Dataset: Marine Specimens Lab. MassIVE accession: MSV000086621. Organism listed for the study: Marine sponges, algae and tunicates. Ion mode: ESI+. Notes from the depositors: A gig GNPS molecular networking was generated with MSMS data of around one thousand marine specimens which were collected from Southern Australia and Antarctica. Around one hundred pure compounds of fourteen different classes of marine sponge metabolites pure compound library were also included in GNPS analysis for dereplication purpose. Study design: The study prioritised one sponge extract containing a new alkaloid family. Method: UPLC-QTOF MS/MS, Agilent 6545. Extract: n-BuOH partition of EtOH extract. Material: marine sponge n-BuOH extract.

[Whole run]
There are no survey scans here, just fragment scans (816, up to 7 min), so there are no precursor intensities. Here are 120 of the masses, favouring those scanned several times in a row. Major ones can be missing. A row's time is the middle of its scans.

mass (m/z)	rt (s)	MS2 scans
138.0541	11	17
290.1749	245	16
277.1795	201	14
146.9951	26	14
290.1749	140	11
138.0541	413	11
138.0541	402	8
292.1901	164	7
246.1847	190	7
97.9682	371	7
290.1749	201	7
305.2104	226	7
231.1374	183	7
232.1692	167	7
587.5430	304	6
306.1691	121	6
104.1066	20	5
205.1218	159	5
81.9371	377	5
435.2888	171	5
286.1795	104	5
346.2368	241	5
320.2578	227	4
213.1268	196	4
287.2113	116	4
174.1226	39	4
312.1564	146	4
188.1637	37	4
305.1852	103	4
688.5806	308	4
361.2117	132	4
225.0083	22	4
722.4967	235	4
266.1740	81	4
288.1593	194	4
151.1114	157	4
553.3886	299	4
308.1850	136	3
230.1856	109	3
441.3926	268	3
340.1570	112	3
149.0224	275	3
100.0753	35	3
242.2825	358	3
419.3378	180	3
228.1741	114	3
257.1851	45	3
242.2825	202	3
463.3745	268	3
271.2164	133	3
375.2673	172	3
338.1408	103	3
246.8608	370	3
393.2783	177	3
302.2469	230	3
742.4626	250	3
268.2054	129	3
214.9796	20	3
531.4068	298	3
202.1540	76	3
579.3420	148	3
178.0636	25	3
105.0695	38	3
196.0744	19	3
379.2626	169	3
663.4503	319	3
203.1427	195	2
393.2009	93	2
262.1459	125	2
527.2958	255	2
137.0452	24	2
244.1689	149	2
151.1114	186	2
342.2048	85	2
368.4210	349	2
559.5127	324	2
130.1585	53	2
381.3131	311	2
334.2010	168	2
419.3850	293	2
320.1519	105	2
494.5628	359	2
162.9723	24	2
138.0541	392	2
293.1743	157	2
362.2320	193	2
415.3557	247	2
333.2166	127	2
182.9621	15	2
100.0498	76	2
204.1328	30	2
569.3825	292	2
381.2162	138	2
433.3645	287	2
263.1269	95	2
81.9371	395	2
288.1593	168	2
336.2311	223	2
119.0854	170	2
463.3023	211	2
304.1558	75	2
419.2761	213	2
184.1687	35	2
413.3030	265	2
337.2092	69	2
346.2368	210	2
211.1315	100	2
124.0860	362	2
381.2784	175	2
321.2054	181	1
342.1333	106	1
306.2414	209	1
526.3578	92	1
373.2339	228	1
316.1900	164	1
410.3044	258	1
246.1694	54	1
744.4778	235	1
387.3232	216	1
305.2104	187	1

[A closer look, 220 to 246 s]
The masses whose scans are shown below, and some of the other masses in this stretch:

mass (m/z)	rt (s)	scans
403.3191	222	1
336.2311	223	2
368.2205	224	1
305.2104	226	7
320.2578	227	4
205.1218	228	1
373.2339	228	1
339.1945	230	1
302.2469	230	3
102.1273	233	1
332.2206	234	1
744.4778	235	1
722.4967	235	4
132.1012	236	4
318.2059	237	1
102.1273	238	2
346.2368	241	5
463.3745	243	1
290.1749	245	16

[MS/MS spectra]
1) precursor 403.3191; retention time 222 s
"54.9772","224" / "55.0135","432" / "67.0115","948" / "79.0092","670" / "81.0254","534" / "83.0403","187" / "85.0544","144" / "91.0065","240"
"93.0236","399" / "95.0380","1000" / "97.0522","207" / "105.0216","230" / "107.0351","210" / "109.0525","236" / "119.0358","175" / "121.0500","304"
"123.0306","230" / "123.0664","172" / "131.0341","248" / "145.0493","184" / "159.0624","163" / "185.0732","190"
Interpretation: Best ion formula, uncertain: C26H43O3+. This scan alone may not settle the call. Some main peaks are unassigned, so the spectrum may be mixed.

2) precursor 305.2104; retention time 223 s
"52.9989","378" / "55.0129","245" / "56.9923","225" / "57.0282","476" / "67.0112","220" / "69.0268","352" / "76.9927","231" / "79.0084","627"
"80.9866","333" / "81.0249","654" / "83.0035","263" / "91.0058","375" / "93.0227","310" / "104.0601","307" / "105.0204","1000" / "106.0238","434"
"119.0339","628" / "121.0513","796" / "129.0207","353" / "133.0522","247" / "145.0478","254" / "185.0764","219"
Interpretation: The ion is C19H29O3+. This scan alone may not settle the call. Some main peaks are unassigned, so the spectrum may be mixed.

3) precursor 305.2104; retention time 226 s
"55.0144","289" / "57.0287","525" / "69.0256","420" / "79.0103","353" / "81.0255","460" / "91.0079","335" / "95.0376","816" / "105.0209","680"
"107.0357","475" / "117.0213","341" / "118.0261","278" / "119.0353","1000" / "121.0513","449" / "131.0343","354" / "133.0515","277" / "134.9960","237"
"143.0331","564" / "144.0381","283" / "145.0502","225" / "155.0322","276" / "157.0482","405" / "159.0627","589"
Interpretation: The ion is C19H29O3+. This scan alone may not settle the call. Some main peaks are unassigned, so the spectrum may be mixed.

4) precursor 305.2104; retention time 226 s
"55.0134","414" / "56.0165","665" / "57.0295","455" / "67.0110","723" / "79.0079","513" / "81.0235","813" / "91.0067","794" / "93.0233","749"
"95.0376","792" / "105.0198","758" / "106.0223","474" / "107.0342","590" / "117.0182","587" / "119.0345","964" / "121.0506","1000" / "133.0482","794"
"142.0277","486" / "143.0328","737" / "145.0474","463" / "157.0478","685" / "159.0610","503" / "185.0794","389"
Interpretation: The ion is C19H29O3+. This scan alone may not settle the call. Some main peaks are unassigned, so the spectrum may be mixed.

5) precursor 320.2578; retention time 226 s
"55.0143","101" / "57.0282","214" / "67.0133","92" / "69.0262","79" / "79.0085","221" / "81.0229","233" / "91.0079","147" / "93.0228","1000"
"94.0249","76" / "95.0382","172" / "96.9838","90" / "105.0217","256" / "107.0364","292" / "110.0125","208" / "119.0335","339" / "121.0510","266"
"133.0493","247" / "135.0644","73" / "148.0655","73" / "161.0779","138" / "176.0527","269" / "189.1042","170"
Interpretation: The ion is C20H34NO2+. This scan alone may not settle the call. Some main peaks are unassigned, so the spectrum may be mixed.

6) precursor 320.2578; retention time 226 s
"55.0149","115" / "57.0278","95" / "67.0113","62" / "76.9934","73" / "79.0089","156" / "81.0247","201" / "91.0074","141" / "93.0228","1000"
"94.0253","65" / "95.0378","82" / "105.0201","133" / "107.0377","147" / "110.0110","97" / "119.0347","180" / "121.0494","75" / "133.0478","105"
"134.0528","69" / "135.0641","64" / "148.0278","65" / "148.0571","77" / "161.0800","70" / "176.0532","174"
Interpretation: The ion is C20H34NO2+. This scan alone may not settle the call. Some main peaks are unassigned, so the spectrum may be mixed.

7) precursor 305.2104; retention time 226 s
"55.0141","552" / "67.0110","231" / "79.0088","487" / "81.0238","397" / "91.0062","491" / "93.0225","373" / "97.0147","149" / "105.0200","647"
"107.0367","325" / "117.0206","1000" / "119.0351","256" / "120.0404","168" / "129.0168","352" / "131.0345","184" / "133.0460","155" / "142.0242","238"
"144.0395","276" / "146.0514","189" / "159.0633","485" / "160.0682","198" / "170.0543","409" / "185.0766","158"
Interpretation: The ion is C19H29O3+. This scan alone may not settle the call. Some main peaks are unassigned, so the spectrum may be mixed.

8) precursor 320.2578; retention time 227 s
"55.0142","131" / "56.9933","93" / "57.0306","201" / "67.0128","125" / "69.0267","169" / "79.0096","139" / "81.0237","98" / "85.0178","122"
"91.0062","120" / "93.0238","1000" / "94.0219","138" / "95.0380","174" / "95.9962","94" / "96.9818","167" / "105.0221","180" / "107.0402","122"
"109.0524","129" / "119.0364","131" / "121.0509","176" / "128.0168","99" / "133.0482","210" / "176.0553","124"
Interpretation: The ion is C20H34NO2+. This scan alone may not settle the call. Some main peaks are unassigned, so the spectrum may be mixed.

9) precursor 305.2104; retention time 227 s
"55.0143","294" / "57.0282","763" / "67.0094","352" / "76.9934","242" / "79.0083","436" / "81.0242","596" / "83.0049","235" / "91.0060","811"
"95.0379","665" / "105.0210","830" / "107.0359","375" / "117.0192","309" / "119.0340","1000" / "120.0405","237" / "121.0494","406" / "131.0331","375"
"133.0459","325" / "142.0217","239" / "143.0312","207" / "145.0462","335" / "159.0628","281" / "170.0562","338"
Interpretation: The ion is C19H29O3+. This scan alone may not settle the call. Some main peaks are unassigned, so the spectrum may be mixed.

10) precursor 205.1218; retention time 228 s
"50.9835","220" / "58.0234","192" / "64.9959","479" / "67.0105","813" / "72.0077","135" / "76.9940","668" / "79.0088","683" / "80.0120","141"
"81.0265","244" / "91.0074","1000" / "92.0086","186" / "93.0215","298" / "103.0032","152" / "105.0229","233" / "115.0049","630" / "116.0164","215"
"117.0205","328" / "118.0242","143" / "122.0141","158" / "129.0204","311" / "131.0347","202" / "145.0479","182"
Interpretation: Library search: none. Formula: undetermined.

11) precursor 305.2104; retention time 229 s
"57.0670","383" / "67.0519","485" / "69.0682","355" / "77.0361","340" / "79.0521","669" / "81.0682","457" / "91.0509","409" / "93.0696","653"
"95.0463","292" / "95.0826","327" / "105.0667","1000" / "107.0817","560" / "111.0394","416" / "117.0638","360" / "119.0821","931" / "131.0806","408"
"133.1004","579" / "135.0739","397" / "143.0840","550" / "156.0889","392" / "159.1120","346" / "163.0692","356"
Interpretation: The ion is C19H29O3+. Some main peaks are unassigned, so the spectrum may be mixed.

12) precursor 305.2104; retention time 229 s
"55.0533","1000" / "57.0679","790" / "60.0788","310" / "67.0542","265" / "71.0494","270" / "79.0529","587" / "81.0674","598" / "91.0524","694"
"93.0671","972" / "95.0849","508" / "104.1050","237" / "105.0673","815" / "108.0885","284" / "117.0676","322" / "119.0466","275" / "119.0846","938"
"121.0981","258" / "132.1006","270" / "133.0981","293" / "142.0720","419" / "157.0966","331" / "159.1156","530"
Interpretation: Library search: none. Formula: undetermined. Fragments with one fitting formula: 67.0542 C5H7+, 55.0533 C4H7+.

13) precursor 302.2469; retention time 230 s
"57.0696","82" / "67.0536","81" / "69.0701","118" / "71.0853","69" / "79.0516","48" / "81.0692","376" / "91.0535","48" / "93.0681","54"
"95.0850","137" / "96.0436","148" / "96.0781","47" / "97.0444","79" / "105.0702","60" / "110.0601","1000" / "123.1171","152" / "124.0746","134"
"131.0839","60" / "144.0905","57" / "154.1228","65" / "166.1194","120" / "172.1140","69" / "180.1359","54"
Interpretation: The ion is C20H32NO+. Another ion of the same compound would help confirm this.
Assigned peaks: 57.0696 C4H9+; 67.0536 C5H7+; 69.0701 C5H9+; 71.0853 C5H11+; 81.0692 C6H9+; 91.0535 C7H7+; 95.0850 C7H11+; 96.0436 C5H6NO+; 105.0702 C8H9+; 110.0601 C6H8NO+; 123.1171 C9H15+; 124.0746 C7H10NO+; 131.0839 C10H11+; 154.1228 C9H16NO+

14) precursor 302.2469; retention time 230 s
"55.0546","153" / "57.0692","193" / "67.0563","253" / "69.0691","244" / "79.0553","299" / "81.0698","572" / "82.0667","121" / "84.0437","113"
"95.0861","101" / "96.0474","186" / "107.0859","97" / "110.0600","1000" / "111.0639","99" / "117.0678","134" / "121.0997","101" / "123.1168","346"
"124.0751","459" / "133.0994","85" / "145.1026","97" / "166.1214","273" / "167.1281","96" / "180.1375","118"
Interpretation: Best ion formula, uncertain: C20H32NO+.
Assigned peaks: 55.0546 C4H7+; 57.0692 C4H9+; 69.0691 C5H9+; 79.0553 C6H7+; 81.0698 C6H9+; 84.0437 C4H6NO+; 95.0861 C7H11+; 107.0859 C8H11+; 110.0600 C6H8NO+; 121.0997 C9H13+; 123.1168 C9H15+; 124.0751 C7H10NO+; 166.1214 C10H16NO+; 180.1375 C11H18NO+

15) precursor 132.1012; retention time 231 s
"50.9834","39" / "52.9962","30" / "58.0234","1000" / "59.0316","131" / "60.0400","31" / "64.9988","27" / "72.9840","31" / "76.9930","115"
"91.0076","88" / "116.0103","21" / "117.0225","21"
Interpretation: Best ion formula, uncertain: C6H14NO2+. Some main peaks are unassigned, so the spectrum may be mixed.

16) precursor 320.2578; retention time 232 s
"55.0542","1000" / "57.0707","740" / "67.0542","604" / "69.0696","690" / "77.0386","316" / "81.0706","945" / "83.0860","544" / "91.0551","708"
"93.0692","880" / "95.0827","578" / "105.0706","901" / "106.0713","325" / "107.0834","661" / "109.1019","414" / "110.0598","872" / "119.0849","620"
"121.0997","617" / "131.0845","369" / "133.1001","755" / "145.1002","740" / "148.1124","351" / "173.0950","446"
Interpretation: The ion is C20H34NO2+.
Assigned peaks: 55.0542 C4H7+; 57.0707 C4H9+; 67.0542 C5H7+; 69.0696 C5H9+; 77.0386 C6H5+; 81.0706 C6H9+; 83.0860 C6H11+; 91.0551 C7H7+; 93.0692 C7H9+; 105.0706 C8H9+; 109.1019 C8H13+; 110.0598 C6H8NO+; 119.0849 C9H11+; 121.0997 C9H13+; 131.0845 C10H11+; 133.1001 C10H13+; 145.1002 C11H13+; 148.1124 C10H14N+; 173.0950 C12H13O+

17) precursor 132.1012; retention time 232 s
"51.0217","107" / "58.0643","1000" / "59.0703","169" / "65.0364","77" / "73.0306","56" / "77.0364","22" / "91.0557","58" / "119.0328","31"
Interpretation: The ion is C6H14NO2+. This scan alone may not settle the call.
Assigned peaks: 51.0217 C4H3+; 58.0643 C3H8N+
Candidates, with the chance of each: Alanine betaine, CC(C(=O)[O-])[N+](C)(C)C as [M+H]+, p=26%; (2-methoxy-2-oxoethyl)-trimethylazanium, COC(=O)C[N+](C)(C)C as [M]+, p=5%; Beta-alanine betaine, C[N+](C)(C)CCC(=O)[O-] as [M+H]+, p=4%; (3-hydroxy-2-oxopropyl)-trimethylazanium, C[N+](C)(C)CC(=O)CO as [M]+, p=3%; none of these, p=62%

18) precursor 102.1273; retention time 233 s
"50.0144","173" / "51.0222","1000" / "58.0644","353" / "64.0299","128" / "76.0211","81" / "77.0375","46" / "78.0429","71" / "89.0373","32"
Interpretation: Likely formula C6H15N ([M+H]+, ion C6H16N+).

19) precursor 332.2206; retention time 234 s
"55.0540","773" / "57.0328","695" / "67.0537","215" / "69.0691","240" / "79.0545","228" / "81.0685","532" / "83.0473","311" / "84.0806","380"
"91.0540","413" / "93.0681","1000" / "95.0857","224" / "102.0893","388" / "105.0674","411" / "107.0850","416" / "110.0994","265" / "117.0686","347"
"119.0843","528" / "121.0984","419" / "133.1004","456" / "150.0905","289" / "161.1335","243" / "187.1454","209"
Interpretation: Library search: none. Formula: undetermined. Fragments with one fitting formula: 95.0857 C7H11+, 84.0806 C5H10N+, 79.0545 C6H7+, 69.0691 C5H9+, 57.0328 C3H5O+, 55.0540 C4H7+.

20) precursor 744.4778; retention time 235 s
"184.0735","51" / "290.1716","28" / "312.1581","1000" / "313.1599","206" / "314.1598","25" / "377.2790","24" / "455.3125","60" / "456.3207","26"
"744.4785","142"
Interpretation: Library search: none. Ranked ion formulas (unconfirmed): C39H71NO10P+, score 0.24.

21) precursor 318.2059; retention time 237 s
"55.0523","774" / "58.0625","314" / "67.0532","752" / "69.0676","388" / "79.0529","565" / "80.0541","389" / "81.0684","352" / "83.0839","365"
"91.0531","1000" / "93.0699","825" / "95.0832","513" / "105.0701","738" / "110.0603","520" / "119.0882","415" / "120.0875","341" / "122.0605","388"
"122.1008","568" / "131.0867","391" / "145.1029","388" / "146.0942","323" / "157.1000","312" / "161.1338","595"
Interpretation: Best ion formula, uncertain: C19H28NO3+. Some main peaks are unassigned, so the spectrum may be mixed.

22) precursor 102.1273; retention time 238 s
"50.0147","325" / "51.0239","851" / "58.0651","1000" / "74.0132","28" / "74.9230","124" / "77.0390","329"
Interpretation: Likely formula C6H15N ([M+H]+, ion C6H16N+).

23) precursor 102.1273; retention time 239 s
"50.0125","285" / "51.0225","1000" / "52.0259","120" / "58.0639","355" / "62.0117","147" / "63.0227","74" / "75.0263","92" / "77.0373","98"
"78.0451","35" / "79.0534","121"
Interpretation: The ion is C6H16N+. This scan alone may not settle the call.

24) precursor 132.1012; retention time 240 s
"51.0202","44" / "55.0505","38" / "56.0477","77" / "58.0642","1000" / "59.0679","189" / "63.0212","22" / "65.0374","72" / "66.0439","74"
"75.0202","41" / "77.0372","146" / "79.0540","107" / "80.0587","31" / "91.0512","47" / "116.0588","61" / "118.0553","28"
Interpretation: Likely formula C6H13NO2 ([M+H]+, ion C6H14NO2+). This scan alone may not settle the call.
Assigned peaks: 58.0642 C3H8N+; 65.0374 C5H5+; 79.0540 C6H7+

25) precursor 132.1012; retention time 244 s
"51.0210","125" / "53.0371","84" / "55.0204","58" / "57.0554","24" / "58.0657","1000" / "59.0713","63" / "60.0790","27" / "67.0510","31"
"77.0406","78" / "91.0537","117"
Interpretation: The ion is C6H14NO2+. This scan alone may not settle the call.
Assigned peaks: 53.0371 C4H5+; 58.0657 C3H8N+
Candidates, with the chance of each: Alanine betaine, CC(C(=O)[O-])[N+](C)(C)C as [M+H]+, p=26%; (2-methoxy-2-oxoethyl)-trimethylazanium, COC(=O)C[N+](C)(C)C as [M]+, p=5%; Beta-alanine betaine, C[N+](C)(C)CCC(=O)[O-] as [M+H]+, p=4%; (3-hydroxy-2-oxopropyl)-trimethylazanium, C[N+](C)(C)CC(=O)CO as [M]+, p=3%; none of these, p=62%

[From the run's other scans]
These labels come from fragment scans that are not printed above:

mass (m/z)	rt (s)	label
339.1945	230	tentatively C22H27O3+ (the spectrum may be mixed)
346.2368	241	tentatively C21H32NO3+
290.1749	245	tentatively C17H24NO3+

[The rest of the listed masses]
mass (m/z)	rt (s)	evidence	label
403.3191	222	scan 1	tentatively C26H43O3+ (the spectrum may be mixed)
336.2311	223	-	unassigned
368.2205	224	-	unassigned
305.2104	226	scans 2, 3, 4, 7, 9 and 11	probably C19H29O3+ (the spectrum may be mixed)
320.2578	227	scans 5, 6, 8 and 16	probably C20H34NO2+ (the spectrum may be mixed)
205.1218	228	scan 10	unassigned
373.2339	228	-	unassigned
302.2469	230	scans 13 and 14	probably C20H32NO+
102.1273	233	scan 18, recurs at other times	probably C6H15N [M+H]+ (perhaps background, or a peak's tail)
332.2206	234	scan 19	unassigned
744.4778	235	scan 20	unassigned
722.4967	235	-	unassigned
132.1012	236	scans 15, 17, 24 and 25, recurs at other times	probably C6H13NO2 [M+H]+ (perhaps background, or a peak's tail)
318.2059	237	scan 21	tentatively C19H28NO3+ (the spectrum may be mixed)
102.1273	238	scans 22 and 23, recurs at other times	probably C6H15N [M+H]+ (perhaps background, or a peak's tail)
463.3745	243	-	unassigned